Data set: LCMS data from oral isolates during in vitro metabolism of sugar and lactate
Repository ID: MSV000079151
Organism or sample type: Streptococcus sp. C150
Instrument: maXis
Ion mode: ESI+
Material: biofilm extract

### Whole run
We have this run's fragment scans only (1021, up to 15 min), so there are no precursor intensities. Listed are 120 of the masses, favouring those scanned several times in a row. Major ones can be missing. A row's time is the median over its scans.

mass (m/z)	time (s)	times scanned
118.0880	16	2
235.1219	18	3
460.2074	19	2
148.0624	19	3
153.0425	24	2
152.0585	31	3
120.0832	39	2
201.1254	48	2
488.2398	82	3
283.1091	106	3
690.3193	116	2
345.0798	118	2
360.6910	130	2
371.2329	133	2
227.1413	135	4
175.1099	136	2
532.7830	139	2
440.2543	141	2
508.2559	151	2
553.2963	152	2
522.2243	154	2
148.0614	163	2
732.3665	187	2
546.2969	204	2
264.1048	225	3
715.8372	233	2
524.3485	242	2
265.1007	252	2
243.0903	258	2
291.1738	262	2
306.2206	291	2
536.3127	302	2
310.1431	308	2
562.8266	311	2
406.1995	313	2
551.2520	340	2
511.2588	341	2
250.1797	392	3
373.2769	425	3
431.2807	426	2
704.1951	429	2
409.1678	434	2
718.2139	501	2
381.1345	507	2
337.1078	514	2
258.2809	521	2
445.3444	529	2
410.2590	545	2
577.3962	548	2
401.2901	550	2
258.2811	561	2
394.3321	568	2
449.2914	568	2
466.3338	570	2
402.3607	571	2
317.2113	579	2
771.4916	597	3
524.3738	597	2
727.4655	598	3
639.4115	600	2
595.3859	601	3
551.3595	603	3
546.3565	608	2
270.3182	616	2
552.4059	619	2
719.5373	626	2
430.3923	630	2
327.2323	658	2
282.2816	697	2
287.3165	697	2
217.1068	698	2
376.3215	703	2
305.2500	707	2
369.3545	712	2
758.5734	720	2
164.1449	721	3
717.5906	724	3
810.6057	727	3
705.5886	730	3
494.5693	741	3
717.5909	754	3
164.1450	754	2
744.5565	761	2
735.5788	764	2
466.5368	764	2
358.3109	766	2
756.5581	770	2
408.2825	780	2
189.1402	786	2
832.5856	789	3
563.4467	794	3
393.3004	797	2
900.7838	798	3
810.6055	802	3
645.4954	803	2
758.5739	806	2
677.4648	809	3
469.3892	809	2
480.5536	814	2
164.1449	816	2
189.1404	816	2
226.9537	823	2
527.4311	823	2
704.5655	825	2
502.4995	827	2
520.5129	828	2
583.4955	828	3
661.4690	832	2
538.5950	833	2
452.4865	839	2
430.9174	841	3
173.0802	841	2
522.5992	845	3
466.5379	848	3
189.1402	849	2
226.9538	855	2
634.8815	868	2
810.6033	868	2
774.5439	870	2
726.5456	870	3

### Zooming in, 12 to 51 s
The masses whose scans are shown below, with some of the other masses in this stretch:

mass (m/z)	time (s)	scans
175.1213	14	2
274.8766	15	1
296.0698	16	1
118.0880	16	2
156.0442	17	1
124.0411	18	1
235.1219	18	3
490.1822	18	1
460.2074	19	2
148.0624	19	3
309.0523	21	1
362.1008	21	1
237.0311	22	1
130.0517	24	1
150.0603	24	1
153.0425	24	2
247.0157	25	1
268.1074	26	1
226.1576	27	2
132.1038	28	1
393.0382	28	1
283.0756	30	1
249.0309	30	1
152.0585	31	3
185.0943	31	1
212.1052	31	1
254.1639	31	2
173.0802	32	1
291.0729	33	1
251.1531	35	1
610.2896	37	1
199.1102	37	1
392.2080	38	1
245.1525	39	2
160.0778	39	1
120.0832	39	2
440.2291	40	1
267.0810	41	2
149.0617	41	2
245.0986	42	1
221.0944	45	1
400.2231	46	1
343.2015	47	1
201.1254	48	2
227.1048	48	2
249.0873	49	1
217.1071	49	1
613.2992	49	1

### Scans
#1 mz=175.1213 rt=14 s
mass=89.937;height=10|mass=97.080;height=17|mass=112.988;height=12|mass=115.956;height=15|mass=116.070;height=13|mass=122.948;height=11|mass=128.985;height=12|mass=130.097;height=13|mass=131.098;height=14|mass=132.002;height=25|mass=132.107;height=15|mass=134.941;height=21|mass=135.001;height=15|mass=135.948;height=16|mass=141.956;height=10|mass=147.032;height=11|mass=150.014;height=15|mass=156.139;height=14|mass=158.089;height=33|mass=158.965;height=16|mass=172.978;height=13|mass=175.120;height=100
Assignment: Composition C6H15N4O2+; not identified further. A better scan would help confirm this. Much of the strong signal is not assigned to this ion.

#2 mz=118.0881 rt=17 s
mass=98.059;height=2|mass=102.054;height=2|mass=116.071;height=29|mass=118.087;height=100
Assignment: Composition C5H12NO2+; not identified further. Possibly formed in the source.

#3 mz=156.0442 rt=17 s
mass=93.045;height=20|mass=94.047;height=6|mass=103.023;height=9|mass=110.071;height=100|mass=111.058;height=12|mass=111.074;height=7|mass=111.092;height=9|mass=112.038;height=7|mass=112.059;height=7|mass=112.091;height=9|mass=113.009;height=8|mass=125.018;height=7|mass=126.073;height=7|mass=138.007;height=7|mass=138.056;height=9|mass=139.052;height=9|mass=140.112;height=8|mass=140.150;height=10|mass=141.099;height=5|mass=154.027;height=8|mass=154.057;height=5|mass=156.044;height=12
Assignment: Ion formula probably C5H11KNO2+. This ion alone may not settle the call. Much of the strong signal is not assigned to this ion.

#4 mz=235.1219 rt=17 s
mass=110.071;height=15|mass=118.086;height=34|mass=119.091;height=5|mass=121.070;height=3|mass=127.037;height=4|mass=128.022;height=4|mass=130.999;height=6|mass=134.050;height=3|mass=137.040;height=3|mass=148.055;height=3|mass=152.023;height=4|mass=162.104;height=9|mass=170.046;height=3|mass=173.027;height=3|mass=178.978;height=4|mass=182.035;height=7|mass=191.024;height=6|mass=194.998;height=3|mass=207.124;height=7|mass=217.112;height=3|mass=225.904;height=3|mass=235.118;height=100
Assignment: Tentatively Cyclo(his-pro), O=C1C(Cc2cnc[nH]2)N=C(O)C2CCCN12 (C11H14N4O2, [M+H]+). A better scan would help confirm this. (p = 0.56).
Ranked candidates: 56% Cyclo(his-pro), O=C1C(Cc2cnc[nH]2)N=C(O)C2CCCN12 as [M+H]+ | 3% Histidylproline, NC(Cc1c[nH]cn1)C(=O)N1CCCC1C(=O)O as [M+H-H2O]+ | 41% none of these
Peaks: 110.071 C5H8N3+ | 118.086 C5H12NO2+ | 207.124 C10H15N4O+ (CO lost) | 235.118 C11H15N4O2+ precursor

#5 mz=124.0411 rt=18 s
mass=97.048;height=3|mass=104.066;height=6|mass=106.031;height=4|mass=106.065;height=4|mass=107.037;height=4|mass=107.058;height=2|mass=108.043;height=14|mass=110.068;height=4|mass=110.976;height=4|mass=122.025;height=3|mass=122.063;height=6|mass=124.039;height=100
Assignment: Ion formula probably C6H6NO2+. A better scan would help confirm this.

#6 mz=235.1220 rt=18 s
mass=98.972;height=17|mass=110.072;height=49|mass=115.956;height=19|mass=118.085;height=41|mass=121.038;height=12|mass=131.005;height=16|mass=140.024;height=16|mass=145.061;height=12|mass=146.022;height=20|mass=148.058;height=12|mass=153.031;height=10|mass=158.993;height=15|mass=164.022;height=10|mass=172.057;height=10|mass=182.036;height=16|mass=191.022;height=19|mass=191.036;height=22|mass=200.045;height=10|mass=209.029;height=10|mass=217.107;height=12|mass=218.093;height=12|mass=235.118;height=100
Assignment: Composition C11H15N4O2+; not identified further. A better scan would help confirm this.

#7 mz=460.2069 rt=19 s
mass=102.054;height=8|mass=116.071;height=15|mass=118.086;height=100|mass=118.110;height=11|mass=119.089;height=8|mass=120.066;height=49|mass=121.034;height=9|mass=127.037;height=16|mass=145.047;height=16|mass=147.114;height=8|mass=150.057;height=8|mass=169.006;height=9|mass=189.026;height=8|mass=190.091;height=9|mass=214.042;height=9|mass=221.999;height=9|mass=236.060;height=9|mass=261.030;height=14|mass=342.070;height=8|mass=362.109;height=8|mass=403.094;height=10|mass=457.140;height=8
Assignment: Small ions: 118.086 C5H12NO2+, 116.071 C5H10NO2+, 102.054 C4H8NO2+.

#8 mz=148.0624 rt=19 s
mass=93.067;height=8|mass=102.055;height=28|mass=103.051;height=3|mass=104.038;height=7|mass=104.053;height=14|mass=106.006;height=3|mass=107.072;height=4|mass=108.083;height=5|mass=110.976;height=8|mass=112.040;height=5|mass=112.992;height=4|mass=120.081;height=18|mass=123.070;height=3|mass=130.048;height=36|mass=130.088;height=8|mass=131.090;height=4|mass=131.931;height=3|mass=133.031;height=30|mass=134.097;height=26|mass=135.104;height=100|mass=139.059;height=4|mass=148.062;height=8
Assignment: Ion formula probably C5H10NO4+. A better scan would help confirm this. Much of the strong signal is not assigned to this ion.

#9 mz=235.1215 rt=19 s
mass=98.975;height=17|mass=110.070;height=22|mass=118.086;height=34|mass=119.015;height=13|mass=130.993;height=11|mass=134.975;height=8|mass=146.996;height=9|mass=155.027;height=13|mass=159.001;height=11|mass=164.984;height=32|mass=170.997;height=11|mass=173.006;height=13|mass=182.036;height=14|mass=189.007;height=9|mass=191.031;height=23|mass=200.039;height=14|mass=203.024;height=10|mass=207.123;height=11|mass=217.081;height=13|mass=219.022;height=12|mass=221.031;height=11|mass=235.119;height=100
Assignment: Ion formula probably C11H15N4O2+. A better scan would help confirm this. Much of the strong signal is not assigned to this ion.

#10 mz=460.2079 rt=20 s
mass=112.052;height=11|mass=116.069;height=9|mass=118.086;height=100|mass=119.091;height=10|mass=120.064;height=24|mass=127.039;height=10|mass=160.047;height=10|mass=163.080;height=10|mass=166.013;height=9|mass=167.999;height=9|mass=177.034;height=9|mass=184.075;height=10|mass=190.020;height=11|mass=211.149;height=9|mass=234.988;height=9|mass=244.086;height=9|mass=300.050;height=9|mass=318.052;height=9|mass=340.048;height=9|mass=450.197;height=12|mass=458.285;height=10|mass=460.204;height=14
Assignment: Small ions: 120.064 C4H10NO3+, 118.086 C5H12NO2+, 116.069 C5H10NO2+.

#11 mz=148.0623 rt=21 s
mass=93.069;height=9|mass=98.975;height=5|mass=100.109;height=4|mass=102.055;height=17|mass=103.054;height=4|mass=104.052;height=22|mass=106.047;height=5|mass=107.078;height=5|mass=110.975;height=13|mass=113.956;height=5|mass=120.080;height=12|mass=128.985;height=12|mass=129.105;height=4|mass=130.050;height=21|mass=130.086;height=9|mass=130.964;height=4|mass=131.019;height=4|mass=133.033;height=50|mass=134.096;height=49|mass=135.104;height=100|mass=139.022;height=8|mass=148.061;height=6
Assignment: Ion formula probably C5H10NO4+. A better scan would help confirm this. Much of the strong signal is not assigned to this ion.

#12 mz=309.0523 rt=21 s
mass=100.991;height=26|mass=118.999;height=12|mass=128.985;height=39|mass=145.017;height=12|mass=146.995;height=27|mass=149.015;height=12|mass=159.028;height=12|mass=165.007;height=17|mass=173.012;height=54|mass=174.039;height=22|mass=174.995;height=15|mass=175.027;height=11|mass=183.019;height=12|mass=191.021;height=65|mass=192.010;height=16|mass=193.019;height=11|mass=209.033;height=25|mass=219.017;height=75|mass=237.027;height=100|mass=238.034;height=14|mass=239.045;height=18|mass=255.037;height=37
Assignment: Reads as metal adduct ion. (p = 0.73)

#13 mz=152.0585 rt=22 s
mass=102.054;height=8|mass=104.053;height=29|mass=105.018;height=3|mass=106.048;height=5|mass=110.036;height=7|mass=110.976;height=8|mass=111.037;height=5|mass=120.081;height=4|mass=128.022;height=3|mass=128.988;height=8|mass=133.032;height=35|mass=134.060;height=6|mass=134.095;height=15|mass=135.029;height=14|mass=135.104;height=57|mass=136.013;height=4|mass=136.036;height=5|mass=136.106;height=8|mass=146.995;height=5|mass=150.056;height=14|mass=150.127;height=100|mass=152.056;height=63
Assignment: Composition C5H6N5O+; not identified further. Much of the strong signal is not assigned to this ion.

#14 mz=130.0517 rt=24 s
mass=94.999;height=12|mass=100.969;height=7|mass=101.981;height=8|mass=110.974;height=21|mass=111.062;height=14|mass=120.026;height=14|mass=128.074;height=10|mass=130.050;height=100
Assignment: Ion formula probably C5H8NO3+. This ion alone may not settle the call.

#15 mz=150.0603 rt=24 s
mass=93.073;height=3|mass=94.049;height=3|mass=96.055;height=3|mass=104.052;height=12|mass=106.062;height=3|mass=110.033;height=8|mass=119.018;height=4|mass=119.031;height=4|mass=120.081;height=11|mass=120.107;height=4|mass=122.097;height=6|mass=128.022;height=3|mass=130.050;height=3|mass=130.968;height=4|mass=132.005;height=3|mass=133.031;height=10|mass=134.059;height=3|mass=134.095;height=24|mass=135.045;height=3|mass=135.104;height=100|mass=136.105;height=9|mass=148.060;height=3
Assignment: Composition C5H12NO2S+; not identified further.

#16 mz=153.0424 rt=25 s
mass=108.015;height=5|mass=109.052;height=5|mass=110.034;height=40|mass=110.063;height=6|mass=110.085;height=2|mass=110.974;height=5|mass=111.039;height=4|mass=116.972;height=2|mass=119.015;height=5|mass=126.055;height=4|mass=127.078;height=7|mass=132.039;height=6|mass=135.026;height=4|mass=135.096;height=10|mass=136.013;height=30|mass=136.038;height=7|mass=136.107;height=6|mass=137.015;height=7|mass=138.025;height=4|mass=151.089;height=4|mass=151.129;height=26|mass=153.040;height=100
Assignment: Likely formula C5H4N4O2 ([M+H]+, ion C5H5N4O2+).

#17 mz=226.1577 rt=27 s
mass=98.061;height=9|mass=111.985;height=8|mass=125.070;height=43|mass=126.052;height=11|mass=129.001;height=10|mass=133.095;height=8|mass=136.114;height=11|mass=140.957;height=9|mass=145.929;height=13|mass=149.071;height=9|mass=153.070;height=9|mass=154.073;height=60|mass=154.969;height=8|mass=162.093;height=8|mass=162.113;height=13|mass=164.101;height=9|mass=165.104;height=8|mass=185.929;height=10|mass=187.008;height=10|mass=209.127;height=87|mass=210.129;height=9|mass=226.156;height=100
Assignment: Likely formula C11H19N3O2 ([M+H]+, ion C11H20N3O2+). (p = 0.84). Class: Carboxylic acids and derivatives. A better scan would help confirm this.
Ranked candidates for C11H19N3O2 [M+H]+: 35% NCCCCC1NC(=O)C2CCCN2C1=O | 65% none of these
Peaks: 98.061 C5H8NO+ | 125.070 C6H9N2O+ | 149.071 C8H9N2O+ | 162.093 C10H12NO+ | 209.127 C11H17N2O2+ (NH3 lost) | 226.156 C11H20N3O2+ precursor

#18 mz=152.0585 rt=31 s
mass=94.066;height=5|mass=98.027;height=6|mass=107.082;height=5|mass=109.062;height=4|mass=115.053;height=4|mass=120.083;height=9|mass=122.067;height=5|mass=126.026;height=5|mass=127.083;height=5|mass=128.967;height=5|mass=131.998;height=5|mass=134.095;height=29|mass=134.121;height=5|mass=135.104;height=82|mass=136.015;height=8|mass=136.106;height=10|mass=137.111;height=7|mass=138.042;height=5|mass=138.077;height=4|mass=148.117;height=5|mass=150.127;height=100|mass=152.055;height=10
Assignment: Composition C5H6N5O+; not identified further. Much of the strong signal is not assigned to this ion.

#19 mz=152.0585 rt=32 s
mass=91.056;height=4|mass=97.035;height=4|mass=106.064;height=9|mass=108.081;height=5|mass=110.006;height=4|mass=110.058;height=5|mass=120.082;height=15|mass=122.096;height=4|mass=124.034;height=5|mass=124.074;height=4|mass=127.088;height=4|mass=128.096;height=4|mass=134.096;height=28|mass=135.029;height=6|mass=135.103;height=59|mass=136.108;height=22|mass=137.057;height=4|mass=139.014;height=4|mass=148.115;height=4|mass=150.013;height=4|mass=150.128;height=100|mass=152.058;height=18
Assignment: Composition C5H6N5O+; not identified further. Much of the strong signal is not assigned to this ion.

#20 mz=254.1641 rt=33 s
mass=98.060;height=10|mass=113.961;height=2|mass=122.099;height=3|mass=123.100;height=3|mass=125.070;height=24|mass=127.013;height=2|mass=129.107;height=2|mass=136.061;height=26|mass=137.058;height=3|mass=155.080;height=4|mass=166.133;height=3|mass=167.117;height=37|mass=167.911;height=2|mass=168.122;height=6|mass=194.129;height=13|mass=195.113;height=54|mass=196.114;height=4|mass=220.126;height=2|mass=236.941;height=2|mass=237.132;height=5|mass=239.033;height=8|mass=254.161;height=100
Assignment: [M+H]+ of C11H19N5O2; a weak lead is Verpacamide A, NC(N)=NCCCC1NC(=O)C2CCCN2C1=O or something close to it. (p = 0.62). Class: Carboxylic acids and derivatives.
Peaks: 98.060 C5H8NO+ | 125.070 C6H9N2O+ | 136.061 C5H6N5+ | 137.058 C8H9O2+ | 155.080 C7H11N2O2+ (C4H9N3 lost) | 166.133 C9H16N3+ (C2H4N2O2 lost) | 167.117 C9H15N2O+ (C2H5N3O lost) | 194.129 C10H16N3O+ (CH4N2O lost) | 195.113 C10H15N2O2+ (CH5N3 lost) | 237.132 C11H17N4O2+ (NH3 lost) | 254.161 C11H20N5O2+ precursor

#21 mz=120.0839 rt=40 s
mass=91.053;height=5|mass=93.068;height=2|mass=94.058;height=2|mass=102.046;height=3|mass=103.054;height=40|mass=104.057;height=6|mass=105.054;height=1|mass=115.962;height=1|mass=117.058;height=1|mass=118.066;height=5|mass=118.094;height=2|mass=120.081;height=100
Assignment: Composition C8H10N+; not identified further. (p = 0.92).
Peaks: 91.053 C7H7+ (CH3N lost) | 93.068 C7H9+ (HCN lost) | 103.054 C8H7+ (NH3 lost) | 120.081 C8H10N+ precursor

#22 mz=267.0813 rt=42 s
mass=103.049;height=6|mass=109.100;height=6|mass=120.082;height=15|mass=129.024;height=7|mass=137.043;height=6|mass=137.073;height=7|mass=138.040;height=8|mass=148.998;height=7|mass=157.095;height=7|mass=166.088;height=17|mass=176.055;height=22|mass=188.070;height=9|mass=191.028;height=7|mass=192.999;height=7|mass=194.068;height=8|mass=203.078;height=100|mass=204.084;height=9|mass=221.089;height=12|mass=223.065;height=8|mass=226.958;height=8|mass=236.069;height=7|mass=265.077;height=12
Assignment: Ion formula probably C10H16N2NaO3S+. A better scan would help confirm this. (p = 0.54).
Ranked candidates for C10H16N2O3S [M+Na]+: 18% Cyclo(L-Pro-OMet), C[S+]([O-])CCC1NC(=O)C2CCCN2C1=O | 82% none of these
Peaks: 103.049 C3H7N2O2+ | 120.082 C8H10N+ | 137.043 C8H9S+ | 137.073 C4H13N2OS+ | 203.078 C9H12N2NaO2+ (CH4OS lost) | 221.089 C9H14N2NaO3+ (CH2S lost)

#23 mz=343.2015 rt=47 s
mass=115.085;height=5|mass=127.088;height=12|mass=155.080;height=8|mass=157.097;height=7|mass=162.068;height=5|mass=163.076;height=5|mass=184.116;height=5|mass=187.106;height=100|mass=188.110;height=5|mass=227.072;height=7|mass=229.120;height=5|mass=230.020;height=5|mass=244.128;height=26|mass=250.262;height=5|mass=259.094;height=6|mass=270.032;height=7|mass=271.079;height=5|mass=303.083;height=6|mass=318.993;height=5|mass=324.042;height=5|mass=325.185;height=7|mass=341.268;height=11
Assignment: Small ions: 127.088 C6H11N2O+, 115.085 C5H11N2O+.

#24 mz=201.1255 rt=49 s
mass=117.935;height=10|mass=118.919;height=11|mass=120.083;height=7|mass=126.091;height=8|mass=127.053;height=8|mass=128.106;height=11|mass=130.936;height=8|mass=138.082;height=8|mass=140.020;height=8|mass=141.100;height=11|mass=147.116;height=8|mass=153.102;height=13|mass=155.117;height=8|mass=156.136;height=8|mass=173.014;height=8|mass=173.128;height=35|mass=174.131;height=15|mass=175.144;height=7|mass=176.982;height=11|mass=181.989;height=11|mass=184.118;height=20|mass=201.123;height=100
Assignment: Ion formula probably C9H17N2O3+. A better scan would help confirm this.

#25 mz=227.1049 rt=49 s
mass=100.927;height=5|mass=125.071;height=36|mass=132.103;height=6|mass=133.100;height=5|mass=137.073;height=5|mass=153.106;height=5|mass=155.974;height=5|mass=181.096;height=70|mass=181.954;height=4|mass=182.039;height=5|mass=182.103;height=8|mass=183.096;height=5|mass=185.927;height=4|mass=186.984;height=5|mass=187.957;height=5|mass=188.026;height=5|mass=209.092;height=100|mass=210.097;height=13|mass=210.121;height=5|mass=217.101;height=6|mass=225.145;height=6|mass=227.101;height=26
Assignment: Ion formula probably C10H15N2O4+. (p = 0.57).
Ranked candidates for C10H14N2O4 [M+H]+: 13% O=C(O)CCC1=NCC(CCC(=O)O)=NC1 | 3% Cyclo(Pro-Glu), O=C(O)CCC1NC(=O)C2CCCN2C1=O | 84% none of these
Peaks: 125.071 C6H9N2O+ | 181.096 C9H13N2O2+ (CH2O2 lost) | 209.092 C10H13N2O3+ (H2O lost) | 227.101 C10H15N2O4+ precursor

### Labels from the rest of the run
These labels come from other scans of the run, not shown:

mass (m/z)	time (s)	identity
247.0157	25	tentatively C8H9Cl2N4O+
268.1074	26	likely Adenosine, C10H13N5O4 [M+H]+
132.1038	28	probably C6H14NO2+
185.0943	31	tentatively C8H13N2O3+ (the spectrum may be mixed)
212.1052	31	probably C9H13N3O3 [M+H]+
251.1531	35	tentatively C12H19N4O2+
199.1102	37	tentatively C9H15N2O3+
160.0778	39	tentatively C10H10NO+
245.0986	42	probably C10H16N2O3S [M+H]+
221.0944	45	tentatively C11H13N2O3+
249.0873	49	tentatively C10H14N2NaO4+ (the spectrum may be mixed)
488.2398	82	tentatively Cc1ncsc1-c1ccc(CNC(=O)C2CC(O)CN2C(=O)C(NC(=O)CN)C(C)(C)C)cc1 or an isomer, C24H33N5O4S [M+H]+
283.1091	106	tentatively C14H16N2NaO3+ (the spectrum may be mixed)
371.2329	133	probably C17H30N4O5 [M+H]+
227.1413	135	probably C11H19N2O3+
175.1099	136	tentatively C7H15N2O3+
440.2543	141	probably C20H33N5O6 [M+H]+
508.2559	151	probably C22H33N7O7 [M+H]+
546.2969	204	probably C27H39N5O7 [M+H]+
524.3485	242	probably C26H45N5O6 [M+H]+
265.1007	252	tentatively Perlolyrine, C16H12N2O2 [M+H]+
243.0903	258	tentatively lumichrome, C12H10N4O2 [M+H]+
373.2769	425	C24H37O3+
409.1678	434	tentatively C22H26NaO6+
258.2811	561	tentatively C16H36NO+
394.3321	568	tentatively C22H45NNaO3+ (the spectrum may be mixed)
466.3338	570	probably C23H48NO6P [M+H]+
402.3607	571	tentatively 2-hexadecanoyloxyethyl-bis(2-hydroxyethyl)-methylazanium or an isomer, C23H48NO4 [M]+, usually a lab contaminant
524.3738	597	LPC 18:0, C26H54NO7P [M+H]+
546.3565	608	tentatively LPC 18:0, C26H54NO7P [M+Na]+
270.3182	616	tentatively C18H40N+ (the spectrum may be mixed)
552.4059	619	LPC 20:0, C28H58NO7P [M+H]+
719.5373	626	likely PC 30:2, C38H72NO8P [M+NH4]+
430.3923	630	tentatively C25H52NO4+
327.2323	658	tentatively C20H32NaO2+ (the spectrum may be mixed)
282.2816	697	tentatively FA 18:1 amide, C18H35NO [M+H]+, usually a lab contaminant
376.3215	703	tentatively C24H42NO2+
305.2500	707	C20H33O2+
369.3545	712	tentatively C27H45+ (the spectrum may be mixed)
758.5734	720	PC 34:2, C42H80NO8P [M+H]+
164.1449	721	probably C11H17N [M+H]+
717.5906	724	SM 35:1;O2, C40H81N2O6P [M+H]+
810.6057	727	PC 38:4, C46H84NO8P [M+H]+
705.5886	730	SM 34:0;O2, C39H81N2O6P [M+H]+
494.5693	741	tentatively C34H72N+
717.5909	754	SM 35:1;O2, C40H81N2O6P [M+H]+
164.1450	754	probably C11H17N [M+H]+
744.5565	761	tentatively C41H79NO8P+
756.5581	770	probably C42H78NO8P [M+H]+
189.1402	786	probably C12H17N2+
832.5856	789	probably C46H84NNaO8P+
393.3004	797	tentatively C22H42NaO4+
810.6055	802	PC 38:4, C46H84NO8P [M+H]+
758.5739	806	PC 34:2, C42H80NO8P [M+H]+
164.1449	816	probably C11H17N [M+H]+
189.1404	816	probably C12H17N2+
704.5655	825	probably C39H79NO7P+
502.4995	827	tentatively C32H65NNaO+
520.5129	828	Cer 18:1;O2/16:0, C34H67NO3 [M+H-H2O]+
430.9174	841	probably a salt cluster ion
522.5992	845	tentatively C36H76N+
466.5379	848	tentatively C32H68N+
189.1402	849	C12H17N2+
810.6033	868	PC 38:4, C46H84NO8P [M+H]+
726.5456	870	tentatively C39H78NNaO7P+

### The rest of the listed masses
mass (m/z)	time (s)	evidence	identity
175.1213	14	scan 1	probably C6H15N4O2+ (the spectrum may be mixed)
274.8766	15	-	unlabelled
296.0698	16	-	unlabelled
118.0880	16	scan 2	probably C5H12NO2+
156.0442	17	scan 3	tentatively C5H11KNO2+ (the spectrum may be mixed)
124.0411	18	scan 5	tentatively C6H6NO2+
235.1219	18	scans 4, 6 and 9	tentatively Cyclo(his-pro), C11H14N4O2 [M+H]+
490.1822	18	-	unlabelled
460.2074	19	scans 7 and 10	unlabelled
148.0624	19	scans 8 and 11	tentatively C5H10NO4+ (the spectrum may be mixed)
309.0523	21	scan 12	probably a metal adduct ion
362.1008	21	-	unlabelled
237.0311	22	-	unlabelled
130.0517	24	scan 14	tentatively C5H8NO3+
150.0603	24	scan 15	probably C5H12NO2S+
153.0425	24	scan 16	probably C5H4N4O2 [M+H]+
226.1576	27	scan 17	probably C11H19N3O2 [M+H]+
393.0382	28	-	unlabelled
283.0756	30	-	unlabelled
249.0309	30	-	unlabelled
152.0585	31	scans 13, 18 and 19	probably C5H6N5O+ (the spectrum may be mixed)
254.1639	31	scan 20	tentatively Verpacamide A or an isomer, C11H19N5O2 [M+H]+
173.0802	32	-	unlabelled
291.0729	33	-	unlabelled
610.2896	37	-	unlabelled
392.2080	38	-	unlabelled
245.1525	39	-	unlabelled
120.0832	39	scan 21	C8H10N+
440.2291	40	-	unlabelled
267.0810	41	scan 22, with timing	probably [M+Na]+ of the molecule that gives 245.0986 (C10H16N2O3S)
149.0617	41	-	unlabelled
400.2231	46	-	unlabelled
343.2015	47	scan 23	unlabelled
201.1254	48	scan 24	tentatively C9H17N2O3+
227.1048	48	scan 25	tentatively C10H15N2O4+
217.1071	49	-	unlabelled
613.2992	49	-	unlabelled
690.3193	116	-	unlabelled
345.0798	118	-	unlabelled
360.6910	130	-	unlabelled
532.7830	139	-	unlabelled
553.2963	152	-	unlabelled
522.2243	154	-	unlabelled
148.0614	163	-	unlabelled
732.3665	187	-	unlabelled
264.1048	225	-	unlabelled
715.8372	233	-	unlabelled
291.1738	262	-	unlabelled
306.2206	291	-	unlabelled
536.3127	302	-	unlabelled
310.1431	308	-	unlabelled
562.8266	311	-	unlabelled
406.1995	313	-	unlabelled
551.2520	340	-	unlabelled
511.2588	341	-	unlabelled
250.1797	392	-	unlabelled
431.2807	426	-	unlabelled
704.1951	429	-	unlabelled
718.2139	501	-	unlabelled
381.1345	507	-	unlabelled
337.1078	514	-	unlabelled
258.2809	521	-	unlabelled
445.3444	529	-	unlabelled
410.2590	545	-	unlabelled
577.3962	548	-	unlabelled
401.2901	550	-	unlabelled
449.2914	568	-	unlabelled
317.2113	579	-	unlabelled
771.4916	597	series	likely an ethoxylated polymer, in a series 44.026 Da apart in neutral mass
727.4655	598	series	likely an ethoxylated polymer, in a series 44.026 Da apart in neutral mass
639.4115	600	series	likely an ethoxylated polymer, in a series 44.026 Da apart in neutral mass
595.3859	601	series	likely an ethoxylated polymer, in a series 44.026 Da apart in neutral mass
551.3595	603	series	likely an ethoxylated polymer, in a series 44.026 Da apart in neutral mass
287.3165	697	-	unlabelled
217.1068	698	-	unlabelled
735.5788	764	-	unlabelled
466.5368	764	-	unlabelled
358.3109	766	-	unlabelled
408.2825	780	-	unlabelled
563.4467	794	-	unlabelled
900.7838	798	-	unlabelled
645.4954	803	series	likely an ethoxylated polymer, in a series 44.026 Da apart in neutral mass
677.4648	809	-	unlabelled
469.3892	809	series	likely an ethoxylated polymer, in a series 44.026 Da apart in neutral mass
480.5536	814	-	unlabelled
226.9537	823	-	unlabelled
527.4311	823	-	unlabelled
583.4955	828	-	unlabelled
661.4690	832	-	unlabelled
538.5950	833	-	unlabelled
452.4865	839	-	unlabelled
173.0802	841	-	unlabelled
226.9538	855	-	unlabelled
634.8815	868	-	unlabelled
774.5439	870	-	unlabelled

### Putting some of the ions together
- At 42 s, 2 masses probably come from one molecule, C10H16N2O3S: 245.0986 [M+H]+ and 267.0810 [M+Na]+.